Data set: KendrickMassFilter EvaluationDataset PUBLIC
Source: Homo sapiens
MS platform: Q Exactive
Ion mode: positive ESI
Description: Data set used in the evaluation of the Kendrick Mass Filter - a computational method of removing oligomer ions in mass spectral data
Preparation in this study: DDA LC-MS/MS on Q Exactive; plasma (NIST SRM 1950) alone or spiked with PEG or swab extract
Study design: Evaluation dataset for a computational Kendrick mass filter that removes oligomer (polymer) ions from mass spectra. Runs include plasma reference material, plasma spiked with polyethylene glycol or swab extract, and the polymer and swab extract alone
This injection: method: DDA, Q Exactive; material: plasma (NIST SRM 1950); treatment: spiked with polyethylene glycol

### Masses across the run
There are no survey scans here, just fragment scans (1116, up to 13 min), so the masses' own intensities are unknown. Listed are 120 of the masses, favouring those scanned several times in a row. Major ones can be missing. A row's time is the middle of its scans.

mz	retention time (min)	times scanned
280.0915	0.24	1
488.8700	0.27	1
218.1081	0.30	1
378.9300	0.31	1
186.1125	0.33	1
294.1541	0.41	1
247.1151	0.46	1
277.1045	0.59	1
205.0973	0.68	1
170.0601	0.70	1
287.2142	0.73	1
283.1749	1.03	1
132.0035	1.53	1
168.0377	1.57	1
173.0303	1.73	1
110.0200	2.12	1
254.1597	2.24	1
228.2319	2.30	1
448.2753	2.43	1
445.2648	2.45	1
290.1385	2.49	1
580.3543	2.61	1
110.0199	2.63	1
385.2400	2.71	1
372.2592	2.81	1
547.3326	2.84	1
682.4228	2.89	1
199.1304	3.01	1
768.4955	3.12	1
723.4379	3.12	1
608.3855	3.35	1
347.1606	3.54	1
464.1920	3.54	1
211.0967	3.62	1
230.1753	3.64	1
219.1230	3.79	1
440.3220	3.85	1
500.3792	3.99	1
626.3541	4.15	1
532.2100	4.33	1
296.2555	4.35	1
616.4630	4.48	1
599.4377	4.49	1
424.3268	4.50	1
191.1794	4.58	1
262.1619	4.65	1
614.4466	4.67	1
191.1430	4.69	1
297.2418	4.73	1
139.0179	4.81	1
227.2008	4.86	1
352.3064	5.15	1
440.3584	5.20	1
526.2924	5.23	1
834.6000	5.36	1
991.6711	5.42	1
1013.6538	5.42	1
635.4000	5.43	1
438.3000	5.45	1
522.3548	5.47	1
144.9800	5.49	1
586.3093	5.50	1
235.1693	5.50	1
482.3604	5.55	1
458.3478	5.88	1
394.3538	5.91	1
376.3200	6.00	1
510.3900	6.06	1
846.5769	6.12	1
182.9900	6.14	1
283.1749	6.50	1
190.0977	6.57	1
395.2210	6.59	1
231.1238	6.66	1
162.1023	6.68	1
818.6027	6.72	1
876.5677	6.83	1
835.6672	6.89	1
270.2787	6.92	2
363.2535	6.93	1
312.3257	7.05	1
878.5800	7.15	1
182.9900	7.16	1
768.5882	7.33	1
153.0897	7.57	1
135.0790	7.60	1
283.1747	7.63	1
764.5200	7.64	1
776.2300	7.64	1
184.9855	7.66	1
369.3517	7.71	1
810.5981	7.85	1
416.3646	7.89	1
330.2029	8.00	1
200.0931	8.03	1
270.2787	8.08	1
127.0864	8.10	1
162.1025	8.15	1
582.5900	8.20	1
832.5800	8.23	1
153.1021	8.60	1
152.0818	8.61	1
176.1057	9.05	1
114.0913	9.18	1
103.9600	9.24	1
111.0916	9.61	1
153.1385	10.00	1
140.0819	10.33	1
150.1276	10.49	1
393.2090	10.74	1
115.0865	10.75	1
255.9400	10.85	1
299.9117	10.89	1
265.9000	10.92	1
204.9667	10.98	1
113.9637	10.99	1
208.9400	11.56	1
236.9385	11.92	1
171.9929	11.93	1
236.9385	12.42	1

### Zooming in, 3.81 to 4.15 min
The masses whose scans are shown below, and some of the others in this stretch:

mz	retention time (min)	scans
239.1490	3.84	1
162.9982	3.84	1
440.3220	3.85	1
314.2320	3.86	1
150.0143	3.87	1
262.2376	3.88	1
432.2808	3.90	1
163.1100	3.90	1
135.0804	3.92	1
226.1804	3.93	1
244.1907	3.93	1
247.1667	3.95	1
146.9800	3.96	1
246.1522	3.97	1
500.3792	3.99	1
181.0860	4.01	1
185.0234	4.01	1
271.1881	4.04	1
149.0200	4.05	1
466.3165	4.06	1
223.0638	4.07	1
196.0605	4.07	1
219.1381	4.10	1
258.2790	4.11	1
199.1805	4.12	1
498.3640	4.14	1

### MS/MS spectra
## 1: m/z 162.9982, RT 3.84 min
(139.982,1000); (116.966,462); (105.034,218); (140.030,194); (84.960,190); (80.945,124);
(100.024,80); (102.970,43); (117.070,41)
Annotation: Likely inorganic or metal-containing ion.

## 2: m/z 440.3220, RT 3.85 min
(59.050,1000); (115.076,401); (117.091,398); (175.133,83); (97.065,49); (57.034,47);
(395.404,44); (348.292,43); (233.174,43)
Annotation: C21H46NO8+; most likely C21H42O8 as [M+NH4]+. No structure assigned. Likely class: Organooxygen compounds.
Candidates for C21H42O8 [M+NH4]+, with the chance of each:
  10% CC(O)COC(C)COC(C)COC(C)COC(C)COC(C)COCC1CO1 (in silico)
  3% CC(=O)COC(C)COC(C)COC(C)COC(C)COC(C)COC(C)CO (in silico)
  87% other
Peaks:
  57.034 C3H5O+
  59.050 C3H7O+
  97.065 C6H9O+
  115.076 C6H11O2+
  117.091 C6H13O2+
  175.133 C9H19O3+
  233.174 C12H25O4+

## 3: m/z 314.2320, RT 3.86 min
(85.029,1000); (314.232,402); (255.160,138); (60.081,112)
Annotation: Lipid: CAR 10:1 (C17H31NO4, [M+H]+).
Peaks:
  60.081 C3H10N+
  85.029 C4H5O2+
  255.160 C14H23O4+ loss of C3H9N
  314.232 precursor

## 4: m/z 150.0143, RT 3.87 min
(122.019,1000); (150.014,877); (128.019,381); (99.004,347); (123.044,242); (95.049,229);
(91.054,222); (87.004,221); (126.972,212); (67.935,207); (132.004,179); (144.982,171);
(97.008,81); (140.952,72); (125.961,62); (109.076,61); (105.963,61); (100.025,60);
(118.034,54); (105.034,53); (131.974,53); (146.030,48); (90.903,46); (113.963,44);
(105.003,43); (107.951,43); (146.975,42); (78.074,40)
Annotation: Mass differences fit H2O to 132.004, CO to 122.019. No formula scored well. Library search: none.

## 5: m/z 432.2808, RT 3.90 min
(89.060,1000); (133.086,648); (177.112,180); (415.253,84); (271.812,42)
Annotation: [M+NH4]+ of C18H38O10: Nonaethylene glycol, OCCOCCOCCOCCOCCOCCOCCOCCOCCO, or an isomer much like it. Likely class: Organooxygen compounds.
Candidates for C18H38O10 [M+NH4]+, with the chance of each:
  50% Nonaethylene glycol, OCCOCCOCCOCCOCCOCCOCCOCCOCCO
  50% other
Peaks:
  89.060 C4H9O2+
  133.086 C6H13O3+
  177.112 C8H17O4+
  415.253 C18H39O10+ loss of NH3

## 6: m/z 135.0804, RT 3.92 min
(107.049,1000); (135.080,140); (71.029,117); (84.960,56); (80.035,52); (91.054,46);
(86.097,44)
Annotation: Composition C9H11O+; not identified further. Possibly formed in the source.
Peaks:
  91.054 C7H7+ loss of C2H4O
  107.049 C7H7O+ loss of C2H4
  135.080 precursor

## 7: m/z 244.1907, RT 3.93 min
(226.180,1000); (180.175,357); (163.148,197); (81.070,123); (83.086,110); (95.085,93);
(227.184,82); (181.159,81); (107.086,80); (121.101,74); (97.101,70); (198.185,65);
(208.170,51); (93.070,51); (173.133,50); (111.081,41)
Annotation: C13H26NO3+; most likely C13H25NO3 as [M+H]+. No structure assigned. Likely class: Fatty Acyls.
Candidates for C13H25NO3 [M+H]+, with the chance of each:
  21% 13-amino-13-oxotridecanoic acid, NC(=O)CCCCCCCCCCCC(=O)O (in silico)
  79% other
Peaks:
  81.070 C6H9+ loss of C7H17NO3
  83.086 C6H11+ loss of C7H15NO3
  93.070 C7H9+
  95.085 C7H11+ loss of C6H15NO3
  97.101 C7H13+ loss of C6H13NO3
  107.086 C8H11+
  111.081 C7H11O+ loss of C6H15NO2
  121.101 C9H13+
  163.148 C12H19+
  173.133 C13H17+
  180.175 C12H22N+ loss of CH2O2 + H2O
  181.159 C12H21O+ loss of CH5NO2
  198.185 C12H24NO+ loss of CH2O2
  208.170 C13H22NO+ loss of 2 H2O
  226.180 C13H24NO2+ loss of H2O

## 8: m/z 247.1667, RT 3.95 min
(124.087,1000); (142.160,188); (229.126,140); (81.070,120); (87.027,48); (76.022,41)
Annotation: The ion at 124.087 would be the monomer if this is a proton-bound dimer. Fragments with one fitting formula: 142.160 C9H20N+, 124.087 C6H10N3+, 81.070 C6H9+. Tentative formulas, best first: C12H19N6+, score 0.22. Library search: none.

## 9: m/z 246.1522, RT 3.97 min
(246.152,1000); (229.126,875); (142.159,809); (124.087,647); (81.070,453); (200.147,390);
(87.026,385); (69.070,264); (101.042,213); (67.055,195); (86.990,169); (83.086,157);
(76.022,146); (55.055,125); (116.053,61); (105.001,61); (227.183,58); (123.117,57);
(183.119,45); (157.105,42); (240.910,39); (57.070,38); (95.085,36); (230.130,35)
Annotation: [M+H]+ of C12H23NO2S; best candidate, uncertain: 2-octyl-1,3-thiazolidine-4-carboxylic acid, CCCCCCCCC1NC(C(=O)O)CS1. Likely class: Carboxylic acids and derivatives.
Candidates for C12H23NO2S [M+H]+, with the chance of each:
  66% 2-octyl-1,3-thiazolidine-4-carboxylic acid, CCCCCCCCC1NC(C(=O)O)CS1
  3% 2-heptyl-2-methyl-1,3-thiazolidine-4-carboxylic acid, CCCCCCCC1(C)NC(C(=O)O)CS1
  31% other
Peaks:
  55.055 C4H7+ loss of C8H17NO2S
  57.070 C4H9+ loss of C8H15NO2S
  67.055 C5H7+ loss of C7H17NO2S
  69.070 C5H9+ loss of C7H15NO2S
  76.022 C2H6NS+ loss of C10H18O2
  81.070 C6H9+ loss of C6H15NO2S
  83.086 C6H11+ loss of C6H13NO2S
  86.990 C3H3OS+ loss of C9H21NO
  87.026 C4H7S+ loss of C8H17NO2
  95.085 C7H11+ loss of C5H13NO2S
  101.042 C5H9S+ loss of C7H15NO2
  105.001 C3H5O2S+ loss of C9H19N
  116.053 C5H10NS+ loss of C7H14O2
  123.117 C9H15+ loss of C3H9NO2S
  142.159 C9H20N+ loss of C3H4O2S
  157.105 C9H17S+ loss of C3H7NO2
  183.119 C11H19S+ loss of CH5NO2
  200.147 C11H22NS+ loss of CH2O2
  229.126 C12H21O2S+ loss of NH3
  246.152 precursor

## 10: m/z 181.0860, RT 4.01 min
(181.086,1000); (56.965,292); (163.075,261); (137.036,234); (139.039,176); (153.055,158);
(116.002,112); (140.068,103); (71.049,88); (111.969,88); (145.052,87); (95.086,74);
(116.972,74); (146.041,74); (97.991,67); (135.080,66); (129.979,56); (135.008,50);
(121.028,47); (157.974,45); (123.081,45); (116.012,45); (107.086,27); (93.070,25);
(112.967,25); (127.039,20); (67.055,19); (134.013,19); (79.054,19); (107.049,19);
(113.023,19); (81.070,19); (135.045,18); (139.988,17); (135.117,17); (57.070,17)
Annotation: Composition C10H13O3+; not identified further.

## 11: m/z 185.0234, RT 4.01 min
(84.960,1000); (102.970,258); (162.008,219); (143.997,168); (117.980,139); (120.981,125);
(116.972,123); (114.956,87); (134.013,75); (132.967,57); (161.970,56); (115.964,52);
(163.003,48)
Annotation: Probably not a sample metabolite as such: calcium adduct ion, CaC5H9N2O3+.

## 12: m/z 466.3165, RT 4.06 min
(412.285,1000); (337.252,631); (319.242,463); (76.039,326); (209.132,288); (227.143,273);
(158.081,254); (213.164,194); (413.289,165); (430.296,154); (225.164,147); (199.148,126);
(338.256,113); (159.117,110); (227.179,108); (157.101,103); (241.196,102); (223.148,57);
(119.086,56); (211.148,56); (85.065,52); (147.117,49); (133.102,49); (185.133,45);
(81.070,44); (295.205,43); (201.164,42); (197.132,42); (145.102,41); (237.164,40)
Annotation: Putatively glycocholic acid (C26H43NO6, [M+H]+): CC(CCC(O)=NCC(=O)O)C1CCC2C3C(O)CC4CC(O)CCC4(C)C3CC(O)C12C. Compound class: Steroids and steroid derivatives.
Peaks:
  76.039 C2H6NO2+
  81.070 C6H9+
  85.065 C5H9O+
  119.086 C9H11+
  133.102 C10H13+
  145.102 C11H13+
  147.117 C11H15+
  157.101 C12H13+
  158.081 C7H12NO3+ (*C(C)CCC(O)=NCC(=O)O)
  159.117 C12H15+
  185.133 C14H17+
  197.132 C15H17+
  199.148 C15H19+
  201.164 C15H21+
  209.132 C16H17+
  211.148 C16H19+
  213.164 C16H21+
  223.148 C17H19+
  225.164 C17H21+
  227.143 C16H19O+
  227.179 C17H23+
  237.164 C18H21+
  241.196 C18H25+
  319.242 C24H31+
  337.252 C24H33O+
  412.285 C26H38NO3+ loss of 3 H2O
  430.296 C26H40NO4+ loss of 2 H2O

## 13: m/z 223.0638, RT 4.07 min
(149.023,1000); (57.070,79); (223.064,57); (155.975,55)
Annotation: Probably not a sample metabolite as such: calcium adduct ion, CaC10H15O3+.

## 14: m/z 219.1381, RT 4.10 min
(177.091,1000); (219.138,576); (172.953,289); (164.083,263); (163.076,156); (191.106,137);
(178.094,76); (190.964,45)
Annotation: Composition C14H19O2+; not identified further.
Peaks:
  163.076 C10H11O2+ loss of C4H8
  164.083 C10H12O2+•
  177.091 C11H13O2+ loss of C3H6
  191.106 C12H15O2+ loss of C2H4
  219.138 precursor

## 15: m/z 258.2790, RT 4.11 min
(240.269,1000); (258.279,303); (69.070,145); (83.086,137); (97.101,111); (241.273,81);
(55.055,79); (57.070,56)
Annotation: C16H36NO+; most likely C16H35NO as [M+H]+. No structure assigned.
Candidates for C16H35NO [M+H]+, with the chance of each:
  22% 1-aminohexadecan-2-ol, CCCCCCCCCCCCCCC(O)CN
  3% CCCCCCCCCCCCC(O)CCCN (in silico)
  75% other
Peaks:
  55.055 C4H7+
  57.070 C4H9+
  69.070 C5H9+
  83.086 C6H11+
  97.101 C7H13+
  240.269 C16H34N+ loss of H2O
  258.279 precursor

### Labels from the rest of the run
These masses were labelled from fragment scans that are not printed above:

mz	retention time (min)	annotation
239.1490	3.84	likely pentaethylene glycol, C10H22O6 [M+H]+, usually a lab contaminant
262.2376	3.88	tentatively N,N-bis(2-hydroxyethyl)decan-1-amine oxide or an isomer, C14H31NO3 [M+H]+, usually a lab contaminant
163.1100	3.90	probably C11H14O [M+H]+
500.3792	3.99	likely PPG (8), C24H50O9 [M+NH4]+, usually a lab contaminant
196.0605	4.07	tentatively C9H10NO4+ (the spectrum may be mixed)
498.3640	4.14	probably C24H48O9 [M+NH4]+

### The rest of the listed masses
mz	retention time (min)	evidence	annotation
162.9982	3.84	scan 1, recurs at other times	probably an inorganic or metal-containing ion (perhaps background, or a peak's tail)
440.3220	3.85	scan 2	probably C21H42O8 [M+NH4]+
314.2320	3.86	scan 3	CAR 10:1, C17H31NO4 [M+H]+
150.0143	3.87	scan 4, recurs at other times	unknown (perhaps background, or a peak's tail)
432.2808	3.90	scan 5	Nonaethylene glycol or an isomer, C18H38O10 [M+NH4]+, usually a lab contaminant
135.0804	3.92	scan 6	probably C9H11O+
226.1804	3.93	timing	probably [M+H-H2O]+ of the molecule that gives 244.1907 (C13H25NO3)
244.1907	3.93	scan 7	probably C13H25NO3 [M+H]+
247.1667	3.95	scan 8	unknown
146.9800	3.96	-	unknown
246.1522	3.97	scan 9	tentatively 2-octyl-1,3-thiazolidine-4-carboxylic acid, C12H23NO2S [M+H]+
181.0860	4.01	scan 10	probably C10H13O3+
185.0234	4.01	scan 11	probably a calcium adduct ion
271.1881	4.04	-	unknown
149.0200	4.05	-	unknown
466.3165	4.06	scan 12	putatively glycocholic acid, C26H43NO6 [M+H]+
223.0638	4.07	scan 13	probably a calcium adduct ion
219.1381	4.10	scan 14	C14H19O2+
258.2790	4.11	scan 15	probably C16H35NO [M+H]+
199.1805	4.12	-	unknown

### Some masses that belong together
- At 3.93 min, 2 masses probably come from one molecule, C13H25NO3: 244.1907 [M+H]+ and 226.1804 [M+H-H2O]+.